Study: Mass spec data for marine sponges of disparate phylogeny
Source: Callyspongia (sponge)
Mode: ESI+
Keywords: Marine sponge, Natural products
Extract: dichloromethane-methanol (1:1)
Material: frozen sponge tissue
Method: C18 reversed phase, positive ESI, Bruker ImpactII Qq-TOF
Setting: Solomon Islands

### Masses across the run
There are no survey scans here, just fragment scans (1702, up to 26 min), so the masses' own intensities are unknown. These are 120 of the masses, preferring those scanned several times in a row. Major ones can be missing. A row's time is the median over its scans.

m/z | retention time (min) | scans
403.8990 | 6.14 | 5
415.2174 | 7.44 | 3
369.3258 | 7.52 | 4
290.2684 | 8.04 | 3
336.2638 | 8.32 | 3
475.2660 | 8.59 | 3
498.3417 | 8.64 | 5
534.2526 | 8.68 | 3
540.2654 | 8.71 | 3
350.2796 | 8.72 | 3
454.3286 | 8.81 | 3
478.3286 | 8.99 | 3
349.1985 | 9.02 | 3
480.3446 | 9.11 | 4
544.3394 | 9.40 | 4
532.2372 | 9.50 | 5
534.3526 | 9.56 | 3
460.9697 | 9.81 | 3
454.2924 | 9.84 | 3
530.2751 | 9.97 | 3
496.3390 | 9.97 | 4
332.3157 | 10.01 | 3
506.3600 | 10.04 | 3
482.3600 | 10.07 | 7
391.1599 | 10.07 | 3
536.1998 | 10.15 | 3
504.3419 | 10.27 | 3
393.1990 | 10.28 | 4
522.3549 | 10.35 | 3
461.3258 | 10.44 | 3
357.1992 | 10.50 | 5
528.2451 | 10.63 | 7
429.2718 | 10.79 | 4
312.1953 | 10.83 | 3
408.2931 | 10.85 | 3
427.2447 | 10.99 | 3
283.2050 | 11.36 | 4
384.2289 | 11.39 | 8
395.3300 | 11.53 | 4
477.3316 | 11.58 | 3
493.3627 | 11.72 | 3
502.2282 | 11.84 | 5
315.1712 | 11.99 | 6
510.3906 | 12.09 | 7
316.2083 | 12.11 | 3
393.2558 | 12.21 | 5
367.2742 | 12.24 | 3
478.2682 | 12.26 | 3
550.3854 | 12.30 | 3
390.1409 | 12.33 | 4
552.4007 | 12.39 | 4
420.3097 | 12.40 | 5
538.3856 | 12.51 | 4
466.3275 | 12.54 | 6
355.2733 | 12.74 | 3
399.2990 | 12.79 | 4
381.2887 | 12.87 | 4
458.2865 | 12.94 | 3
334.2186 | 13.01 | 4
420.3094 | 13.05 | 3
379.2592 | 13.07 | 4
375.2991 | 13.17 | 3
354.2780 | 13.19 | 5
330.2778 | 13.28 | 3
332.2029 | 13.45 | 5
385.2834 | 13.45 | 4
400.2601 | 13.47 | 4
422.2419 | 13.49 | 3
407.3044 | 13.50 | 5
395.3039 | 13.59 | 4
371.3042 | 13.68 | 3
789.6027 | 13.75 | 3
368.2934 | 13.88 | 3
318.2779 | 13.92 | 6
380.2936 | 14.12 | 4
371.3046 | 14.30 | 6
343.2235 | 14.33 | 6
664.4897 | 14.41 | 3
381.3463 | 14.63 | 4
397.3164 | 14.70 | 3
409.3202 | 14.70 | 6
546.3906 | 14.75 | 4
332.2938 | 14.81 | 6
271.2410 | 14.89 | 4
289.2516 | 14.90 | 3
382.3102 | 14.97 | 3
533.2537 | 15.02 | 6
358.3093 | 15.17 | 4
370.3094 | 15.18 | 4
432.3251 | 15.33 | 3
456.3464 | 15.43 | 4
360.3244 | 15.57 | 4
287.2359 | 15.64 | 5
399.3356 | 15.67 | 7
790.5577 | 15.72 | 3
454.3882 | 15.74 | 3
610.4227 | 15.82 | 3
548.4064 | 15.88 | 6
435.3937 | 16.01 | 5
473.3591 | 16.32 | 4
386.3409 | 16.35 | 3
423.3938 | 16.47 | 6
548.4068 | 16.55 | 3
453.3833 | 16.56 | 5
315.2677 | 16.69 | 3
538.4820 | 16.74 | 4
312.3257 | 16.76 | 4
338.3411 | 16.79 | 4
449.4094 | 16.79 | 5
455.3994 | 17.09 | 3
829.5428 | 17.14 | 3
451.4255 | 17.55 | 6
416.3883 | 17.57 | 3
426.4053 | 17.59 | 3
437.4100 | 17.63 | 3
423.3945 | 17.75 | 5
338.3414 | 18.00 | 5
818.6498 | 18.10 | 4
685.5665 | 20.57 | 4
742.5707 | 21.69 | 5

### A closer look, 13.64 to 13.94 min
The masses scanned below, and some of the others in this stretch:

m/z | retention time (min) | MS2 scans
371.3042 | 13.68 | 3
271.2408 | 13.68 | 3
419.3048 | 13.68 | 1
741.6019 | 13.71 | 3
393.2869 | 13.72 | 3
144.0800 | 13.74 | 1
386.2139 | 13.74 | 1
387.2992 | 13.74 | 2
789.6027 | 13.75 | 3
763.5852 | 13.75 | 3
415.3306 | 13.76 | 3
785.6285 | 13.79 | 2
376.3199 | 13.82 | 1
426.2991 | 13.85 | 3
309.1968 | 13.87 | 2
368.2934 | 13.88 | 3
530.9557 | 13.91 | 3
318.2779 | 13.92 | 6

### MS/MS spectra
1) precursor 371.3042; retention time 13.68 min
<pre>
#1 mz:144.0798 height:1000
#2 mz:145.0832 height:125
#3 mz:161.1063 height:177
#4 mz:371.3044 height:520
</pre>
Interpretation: Assigned product ions: 161.1063 C10H13N2+, 144.0798 C10H10N+. tryptamine-C14:0, C24H38N2O, [M+H]+, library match (level 2). SMILES CCCCCCCCCCCCCC(=O)NCCc1c[nH]c2ccccc12 The spectrum does not place double bonds or branches.

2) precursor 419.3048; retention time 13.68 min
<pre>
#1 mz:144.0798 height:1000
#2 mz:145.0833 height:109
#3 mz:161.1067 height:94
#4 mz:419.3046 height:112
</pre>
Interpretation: Assigned ions: 161.1067 C10H13N2+, 144.0798 C10H10N+. Composition C28H39N2O+; not identified further.

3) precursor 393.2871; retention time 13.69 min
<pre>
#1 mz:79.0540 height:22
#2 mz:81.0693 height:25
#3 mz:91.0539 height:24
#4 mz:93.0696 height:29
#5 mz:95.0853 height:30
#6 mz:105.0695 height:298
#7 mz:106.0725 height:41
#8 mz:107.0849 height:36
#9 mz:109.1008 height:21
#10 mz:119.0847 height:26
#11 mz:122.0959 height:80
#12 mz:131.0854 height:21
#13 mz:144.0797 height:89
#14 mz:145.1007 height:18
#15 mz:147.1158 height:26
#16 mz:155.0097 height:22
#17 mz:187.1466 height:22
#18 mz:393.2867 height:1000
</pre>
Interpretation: Comes out with scan 1, and the two masses fit one molecule, C24H38N2O, as [M+H]+ there and [M+Na]+ here. Likely tryptamine-C14:0, CCCCCCCCCCCCCC(=O)NCCc1c[nH]c2ccccc12 or a close isomer (C24H38N2O, [M+Na]+). Class: Indoles and derivatives. Another ion of the same compound would help confirm this.

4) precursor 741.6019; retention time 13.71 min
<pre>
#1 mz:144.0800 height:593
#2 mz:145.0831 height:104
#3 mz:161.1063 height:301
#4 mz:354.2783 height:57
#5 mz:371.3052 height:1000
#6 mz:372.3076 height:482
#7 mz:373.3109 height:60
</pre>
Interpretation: Appears at about the same time as scan 1, and together they fit one molecule, C24H38N2O, as [M+H]+ there and [2M+H]+ here. That would make the ion C48H77N4O2+.

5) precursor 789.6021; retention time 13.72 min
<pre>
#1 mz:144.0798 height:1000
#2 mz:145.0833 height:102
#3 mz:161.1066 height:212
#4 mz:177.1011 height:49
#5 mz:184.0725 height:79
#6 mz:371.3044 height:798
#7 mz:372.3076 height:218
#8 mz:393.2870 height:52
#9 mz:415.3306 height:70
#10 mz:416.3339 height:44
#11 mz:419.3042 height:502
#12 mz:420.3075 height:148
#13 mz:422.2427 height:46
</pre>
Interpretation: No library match. No confident formula. By mass alone: 161.1066 C10H13N2+, 144.0798 C10H10N+.

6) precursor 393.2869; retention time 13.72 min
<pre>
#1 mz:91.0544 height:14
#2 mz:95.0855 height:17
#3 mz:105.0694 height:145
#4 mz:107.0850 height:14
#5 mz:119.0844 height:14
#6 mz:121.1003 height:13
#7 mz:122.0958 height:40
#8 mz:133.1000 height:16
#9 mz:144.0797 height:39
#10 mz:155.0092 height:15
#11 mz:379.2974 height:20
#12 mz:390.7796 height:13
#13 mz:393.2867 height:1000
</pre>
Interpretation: Appears at about the same time as scan 1, and together they fit one molecule, C24H38N2O, as [M+H]+ there and [M+Na]+ here. Likely tryptamine-C14:0, CCCCCCCCCCCCCC(=O)NCCc1c[nH]c2ccccc12 or a close isomer (C24H38N2O, [M+Na]+). Class: Indoles and derivatives. Another ion of the same compound would help confirm this.

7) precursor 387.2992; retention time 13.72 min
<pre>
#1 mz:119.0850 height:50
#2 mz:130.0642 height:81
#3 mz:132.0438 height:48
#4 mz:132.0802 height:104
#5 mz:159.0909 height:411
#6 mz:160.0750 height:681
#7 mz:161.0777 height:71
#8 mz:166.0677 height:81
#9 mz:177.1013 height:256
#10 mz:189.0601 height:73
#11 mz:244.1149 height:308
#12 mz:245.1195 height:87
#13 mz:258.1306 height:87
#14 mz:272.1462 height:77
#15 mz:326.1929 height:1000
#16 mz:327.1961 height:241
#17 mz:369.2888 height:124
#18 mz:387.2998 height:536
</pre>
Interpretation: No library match. No confident formula. Mass differences fit H2O to 369.2888. By mass alone: 159.0909 C10H11N2+, 132.0802 C9H10N+, 130.0642 C9H8N+.

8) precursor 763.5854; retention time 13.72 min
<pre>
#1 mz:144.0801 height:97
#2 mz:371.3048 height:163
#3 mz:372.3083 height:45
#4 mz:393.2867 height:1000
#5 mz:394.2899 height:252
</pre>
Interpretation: Appears at about the same time as scan 1, and the two masses fit one molecule, C24H38N2O, as [M+H]+ there and [2M+Na]+ here. The ion is then C48H76N4NaO2+.

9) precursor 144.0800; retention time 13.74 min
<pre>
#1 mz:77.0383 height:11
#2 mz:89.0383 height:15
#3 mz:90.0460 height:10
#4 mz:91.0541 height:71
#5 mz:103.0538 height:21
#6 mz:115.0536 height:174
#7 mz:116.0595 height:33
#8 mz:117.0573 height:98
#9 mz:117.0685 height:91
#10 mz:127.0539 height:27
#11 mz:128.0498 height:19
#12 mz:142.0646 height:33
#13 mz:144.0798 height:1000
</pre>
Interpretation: Assigned product ions: 127.0539 C10H7+, 115.0536 C9H7+, 103.0538 C8H7+, 91.0541 C7H7+. Composition C10H10N+; not identified further. Class: Indoles and derivatives.

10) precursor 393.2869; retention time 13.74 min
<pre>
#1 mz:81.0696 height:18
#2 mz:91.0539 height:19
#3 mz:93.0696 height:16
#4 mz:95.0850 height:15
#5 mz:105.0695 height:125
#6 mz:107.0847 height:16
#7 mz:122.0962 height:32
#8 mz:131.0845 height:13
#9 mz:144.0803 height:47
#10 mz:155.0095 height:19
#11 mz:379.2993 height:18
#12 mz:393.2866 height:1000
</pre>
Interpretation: Comes out with scan 1, and the two masses fit one molecule, C24H38N2O, as [M+H]+ there and [M+Na]+ here. Likely tryptamine-C14:0, CCCCCCCCCCCCCC(=O)NCCc1c[nH]c2ccccc12 or a close isomer (C24H38N2O, [M+Na]+). Class: Indoles and derivatives. Another ion of the same compound would help confirm this.

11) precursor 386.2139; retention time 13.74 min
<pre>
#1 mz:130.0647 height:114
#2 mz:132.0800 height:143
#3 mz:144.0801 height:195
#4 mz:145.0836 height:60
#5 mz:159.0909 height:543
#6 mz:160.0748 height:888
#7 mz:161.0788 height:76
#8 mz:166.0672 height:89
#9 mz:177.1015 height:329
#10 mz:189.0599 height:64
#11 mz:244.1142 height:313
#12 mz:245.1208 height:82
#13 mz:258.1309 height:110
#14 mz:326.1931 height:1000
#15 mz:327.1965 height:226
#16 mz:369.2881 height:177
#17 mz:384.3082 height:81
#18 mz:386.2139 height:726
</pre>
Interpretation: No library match. No confident formula. Mass differences fit C2H4O2 to 326.1931. By mass alone: 159.0909 C10H11N2+, 144.0801 C10H10N+, 132.0800 C9H10N+, 130.0647 C9H8N+.

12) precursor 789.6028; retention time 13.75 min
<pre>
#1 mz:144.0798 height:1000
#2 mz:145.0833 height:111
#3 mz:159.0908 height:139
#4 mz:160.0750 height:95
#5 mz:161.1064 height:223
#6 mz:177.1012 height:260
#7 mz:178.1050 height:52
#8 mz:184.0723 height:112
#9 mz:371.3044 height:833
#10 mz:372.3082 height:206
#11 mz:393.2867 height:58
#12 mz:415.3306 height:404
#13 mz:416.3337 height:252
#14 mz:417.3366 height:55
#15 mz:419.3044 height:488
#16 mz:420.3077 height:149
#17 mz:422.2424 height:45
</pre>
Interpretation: Ion formula probably C52H77N4O2+. Another ion of the same compound would help confirm this.

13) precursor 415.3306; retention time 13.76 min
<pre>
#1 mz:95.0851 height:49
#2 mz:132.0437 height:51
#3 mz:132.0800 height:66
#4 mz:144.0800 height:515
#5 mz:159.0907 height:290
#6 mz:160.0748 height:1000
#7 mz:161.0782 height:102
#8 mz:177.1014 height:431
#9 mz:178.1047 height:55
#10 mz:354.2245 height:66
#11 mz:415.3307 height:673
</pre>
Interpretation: Composition C26H43N2O2+; not identified further. Class: Indoles and derivatives.

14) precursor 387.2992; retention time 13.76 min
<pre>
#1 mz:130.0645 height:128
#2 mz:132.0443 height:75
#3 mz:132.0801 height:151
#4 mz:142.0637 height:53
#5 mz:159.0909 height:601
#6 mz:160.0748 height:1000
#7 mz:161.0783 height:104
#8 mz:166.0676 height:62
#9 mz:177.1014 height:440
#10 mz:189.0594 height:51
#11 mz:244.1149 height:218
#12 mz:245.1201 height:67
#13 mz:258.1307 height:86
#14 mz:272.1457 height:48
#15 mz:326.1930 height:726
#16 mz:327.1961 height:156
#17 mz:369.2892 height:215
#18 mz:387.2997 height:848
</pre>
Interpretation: Assigned product ions: 369.2892 C24H37N2O+, 177.1014 C10H13N2O+, 160.0748 C10H10NO+, 159.0909 C10H11N2+. Ion C24H39N2O2+, likely [M+H]+ of C24H38N2O2; structure open. Class: Indoles and derivatives.
Structure candidates for C24H38N2O2 [M+H]+, most likely first:
N-[2-(5-hydroxy-1H-indol-3-yl)ethyl]tetradecanamide, CCCCCCCCCCCCCC(=O)NCCc1c[nH]c2ccc(O)cc12 (in silico) 0.11
not listed 0.89

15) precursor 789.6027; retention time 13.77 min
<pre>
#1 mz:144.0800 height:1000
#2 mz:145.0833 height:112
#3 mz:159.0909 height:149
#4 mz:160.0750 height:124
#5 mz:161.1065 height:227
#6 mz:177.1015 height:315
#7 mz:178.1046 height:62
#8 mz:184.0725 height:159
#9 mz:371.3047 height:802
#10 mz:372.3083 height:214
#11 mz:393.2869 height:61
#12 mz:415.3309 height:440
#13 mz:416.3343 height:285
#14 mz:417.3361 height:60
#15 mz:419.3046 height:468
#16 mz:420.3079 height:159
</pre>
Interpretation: Ion formula probably C52H77N4O2+. Another ion of the same compound would help confirm this.

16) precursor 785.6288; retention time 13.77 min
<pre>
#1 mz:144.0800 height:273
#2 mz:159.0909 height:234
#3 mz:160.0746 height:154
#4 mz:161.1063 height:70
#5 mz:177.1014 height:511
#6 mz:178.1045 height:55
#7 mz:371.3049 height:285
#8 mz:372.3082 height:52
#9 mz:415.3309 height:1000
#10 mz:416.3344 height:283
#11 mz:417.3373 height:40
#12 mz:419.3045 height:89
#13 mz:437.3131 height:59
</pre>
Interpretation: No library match. No confident formula. By mass alone: 161.1063 C10H13N2+, 159.0909 C10H11N2+, 144.0800 C10H10N+.

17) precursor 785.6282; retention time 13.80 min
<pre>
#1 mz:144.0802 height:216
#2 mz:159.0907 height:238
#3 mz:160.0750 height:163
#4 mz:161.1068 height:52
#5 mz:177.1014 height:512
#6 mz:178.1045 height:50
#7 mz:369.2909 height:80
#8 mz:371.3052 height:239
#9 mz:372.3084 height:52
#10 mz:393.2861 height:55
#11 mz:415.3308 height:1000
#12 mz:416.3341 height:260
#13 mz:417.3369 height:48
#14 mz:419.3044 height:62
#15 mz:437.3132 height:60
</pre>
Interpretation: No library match. No confident formula. By mass alone: 161.1068 C10H13N2+, 159.0907 C10H11N2+, 144.0802 C10H10N+.

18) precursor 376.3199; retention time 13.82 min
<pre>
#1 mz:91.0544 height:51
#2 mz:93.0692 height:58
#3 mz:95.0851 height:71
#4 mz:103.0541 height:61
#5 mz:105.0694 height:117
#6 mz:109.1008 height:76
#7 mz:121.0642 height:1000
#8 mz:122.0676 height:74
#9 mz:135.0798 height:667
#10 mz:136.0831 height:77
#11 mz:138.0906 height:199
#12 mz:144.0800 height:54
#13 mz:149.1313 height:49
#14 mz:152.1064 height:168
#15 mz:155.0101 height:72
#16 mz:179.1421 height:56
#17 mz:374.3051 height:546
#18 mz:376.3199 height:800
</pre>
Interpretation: [M+H]+ of C24H41NO2; a weak lead is N-[2-(4-hydroxyphenyl)ethyl]hexadecanamide, CCCCCCCCCCCCCCCC(=O)NCCc1ccc(O)cc1 or something close to it.
Structure candidates for C24H41NO2 [M+H]+, most likely first:
N-[2-(4-hydroxyphenyl)ethyl]hexadecanamide, CCCCCCCCCCCCCCCC(=O)NCCc1ccc(O)cc1 0.18
not listed 0.82

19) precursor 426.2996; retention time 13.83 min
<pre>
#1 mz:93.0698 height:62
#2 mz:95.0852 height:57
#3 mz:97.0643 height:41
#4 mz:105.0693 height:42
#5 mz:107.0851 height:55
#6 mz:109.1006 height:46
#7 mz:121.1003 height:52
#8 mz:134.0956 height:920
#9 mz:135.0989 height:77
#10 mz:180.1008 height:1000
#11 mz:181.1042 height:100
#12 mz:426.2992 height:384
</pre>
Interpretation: Assigned product ions: 180.1008 C10H14NO2+, 134.0956 C9H12N+, 121.1003 C9H13+, 107.0851 C8H11+, 95.0852 C7H11+, 93.0698 C7H9+. Ion C27H40NO3+, likely [M+H]+ of C27H39NO3; structure open.
Structure candidates for C27H39NO3 [M+H]+, most likely first:
Spongidepsin, C#CCCCC1CC(C)CCC(C)CC(C)C(=O)N(C)C(Cc2ccccc2)C(=O)O1 0.44
not listed 0.56

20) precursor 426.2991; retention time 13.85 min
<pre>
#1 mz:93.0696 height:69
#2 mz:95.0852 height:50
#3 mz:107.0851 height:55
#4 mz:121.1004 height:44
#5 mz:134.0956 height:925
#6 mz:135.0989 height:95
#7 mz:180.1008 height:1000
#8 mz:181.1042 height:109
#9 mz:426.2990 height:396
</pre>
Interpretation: Ion C27H40NO3+, likely [M+H]+ of C27H39NO3; structure open.
Structure candidates for C27H39NO3 [M+H]+, most likely first:
Spongidepsin, C#CCCCC1CC(C)CCC(C)CC(C)C(=O)N(C)C(Cc2ccccc2)C(=O)O1 0.44
not listed 0.56

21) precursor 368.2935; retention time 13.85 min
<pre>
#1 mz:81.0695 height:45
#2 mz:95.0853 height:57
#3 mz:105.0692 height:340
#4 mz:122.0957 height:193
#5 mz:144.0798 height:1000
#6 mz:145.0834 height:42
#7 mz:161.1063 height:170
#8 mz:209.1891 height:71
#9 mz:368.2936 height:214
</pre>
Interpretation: Composition C25H38NO+; not identified further. Class: Fatty Acyls.

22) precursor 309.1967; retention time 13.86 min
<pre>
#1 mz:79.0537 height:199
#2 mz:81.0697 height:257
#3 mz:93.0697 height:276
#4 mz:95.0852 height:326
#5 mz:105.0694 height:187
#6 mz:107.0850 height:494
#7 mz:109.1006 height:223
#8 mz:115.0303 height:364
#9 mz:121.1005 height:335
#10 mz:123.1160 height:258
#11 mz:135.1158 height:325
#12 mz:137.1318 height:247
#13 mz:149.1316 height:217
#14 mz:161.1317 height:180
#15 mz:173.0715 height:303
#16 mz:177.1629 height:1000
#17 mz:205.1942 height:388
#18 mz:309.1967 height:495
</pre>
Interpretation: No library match. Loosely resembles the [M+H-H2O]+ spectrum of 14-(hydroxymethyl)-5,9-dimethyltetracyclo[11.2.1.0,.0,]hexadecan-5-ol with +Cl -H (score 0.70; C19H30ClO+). Tentative formulas, best first: C19H30ClO+, score 0.27; C20H25N2O+, score 0.08. By mass alone: 135.1158 C10H15+, 121.1005 C9H13+, 107.0850 C8H11+, 95.0852 C7H11+, 93.0697 C7H9+.

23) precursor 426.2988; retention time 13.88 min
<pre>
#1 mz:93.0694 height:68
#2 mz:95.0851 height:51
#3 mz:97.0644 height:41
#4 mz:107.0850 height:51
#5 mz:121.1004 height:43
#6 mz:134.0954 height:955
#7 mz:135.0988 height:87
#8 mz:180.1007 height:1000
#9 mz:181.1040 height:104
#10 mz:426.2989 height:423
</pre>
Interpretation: Composition C27H40NO3+; not identified further.

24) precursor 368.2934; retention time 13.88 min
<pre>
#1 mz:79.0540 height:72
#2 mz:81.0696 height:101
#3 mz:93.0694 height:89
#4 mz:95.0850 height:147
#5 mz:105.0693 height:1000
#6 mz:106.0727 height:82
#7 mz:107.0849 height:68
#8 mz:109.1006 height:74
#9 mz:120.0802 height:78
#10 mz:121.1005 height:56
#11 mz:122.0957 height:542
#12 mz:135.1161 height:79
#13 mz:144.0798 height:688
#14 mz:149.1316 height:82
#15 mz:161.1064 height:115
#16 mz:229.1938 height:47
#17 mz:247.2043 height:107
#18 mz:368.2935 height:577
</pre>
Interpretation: Peaks explained: 247.2043 C17H27O+, 144.0798 C10H10N+, 122.0957 C8H12N+, 105.0693 C8H9+, 95.0850 C7H11+, 81.0696 C6H9+. Composition C25H38NO+; not identified further.

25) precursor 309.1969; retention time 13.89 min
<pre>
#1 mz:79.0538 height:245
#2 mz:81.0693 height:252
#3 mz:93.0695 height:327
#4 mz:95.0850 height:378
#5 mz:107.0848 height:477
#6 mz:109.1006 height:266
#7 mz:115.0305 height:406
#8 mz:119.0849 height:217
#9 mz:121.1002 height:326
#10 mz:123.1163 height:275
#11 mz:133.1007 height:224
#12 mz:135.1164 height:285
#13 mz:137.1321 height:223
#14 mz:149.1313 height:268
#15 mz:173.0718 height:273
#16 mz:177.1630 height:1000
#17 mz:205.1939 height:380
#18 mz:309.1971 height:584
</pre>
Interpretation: Assigned ions: 205.1939 C15H25+, 177.1630 C13H21+, 115.0305 C6H8Cl+, 107.0848 C8H11+, 95.0850 C7H11+, 93.0695 C7H9+. The ion is best explained as C19H30ClO+.

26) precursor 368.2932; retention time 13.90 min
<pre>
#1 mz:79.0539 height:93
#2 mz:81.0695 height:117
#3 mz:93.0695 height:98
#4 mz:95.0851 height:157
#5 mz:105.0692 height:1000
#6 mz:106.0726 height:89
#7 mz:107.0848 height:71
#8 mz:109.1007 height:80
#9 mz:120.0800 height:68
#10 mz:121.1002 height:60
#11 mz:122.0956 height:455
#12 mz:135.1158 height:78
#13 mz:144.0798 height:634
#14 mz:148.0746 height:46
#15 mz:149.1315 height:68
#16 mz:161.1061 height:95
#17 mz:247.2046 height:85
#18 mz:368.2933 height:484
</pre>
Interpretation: Composition C25H38NO+; not identified further. Class: Fatty Acyls.

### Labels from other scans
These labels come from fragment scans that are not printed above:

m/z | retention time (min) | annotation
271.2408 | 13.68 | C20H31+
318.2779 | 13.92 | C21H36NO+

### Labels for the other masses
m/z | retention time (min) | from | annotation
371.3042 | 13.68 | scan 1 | putatively tryptamine-C14:0 or an isomer, C24H38N2O [M+H]+
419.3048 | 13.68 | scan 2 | C28H39N2O+
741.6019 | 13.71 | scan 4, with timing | probably [2M+H]+ of the molecule that gives 371.3042 (putatively tryptamine-C14:0 or an isomer)
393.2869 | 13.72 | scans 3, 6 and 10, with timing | probably [M+Na]+ of the molecule that gives 371.3042 (putatively tryptamine-C14:0 or an isomer)
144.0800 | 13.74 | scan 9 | C10H10N+
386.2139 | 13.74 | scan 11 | unknown
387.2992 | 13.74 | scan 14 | probably C24H38N2O2 [M+H]+
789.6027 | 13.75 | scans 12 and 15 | tentatively C52H77N4O2+
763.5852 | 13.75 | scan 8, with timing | probably [2M+Na]+ of the molecule that gives 371.3042 (putatively tryptamine-C14:0 or an isomer)
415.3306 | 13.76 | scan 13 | C26H43N2O2+
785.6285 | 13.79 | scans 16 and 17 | unknown
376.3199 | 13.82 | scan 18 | tentatively N-[2-(4-hydroxyphenyl)ethyl]hexadecanamide or an isomer, C24H41NO2 [M+H]+
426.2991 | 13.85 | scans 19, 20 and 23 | probably C27H39NO3 [M+H]+
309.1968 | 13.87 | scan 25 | C19H30ClO+
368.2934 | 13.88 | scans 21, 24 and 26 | C25H38NO+
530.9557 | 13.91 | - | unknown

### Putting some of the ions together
- At 13.68 min, 4 masses probably come from one molecule, putatively tryptamine-C14:0 or an isomer (C24H38N2O): 371.3042 [M+H]+, 393.2869 [M+Na]+, 741.6019 [2M+H]+ and 763.5852 [2M+Na]+.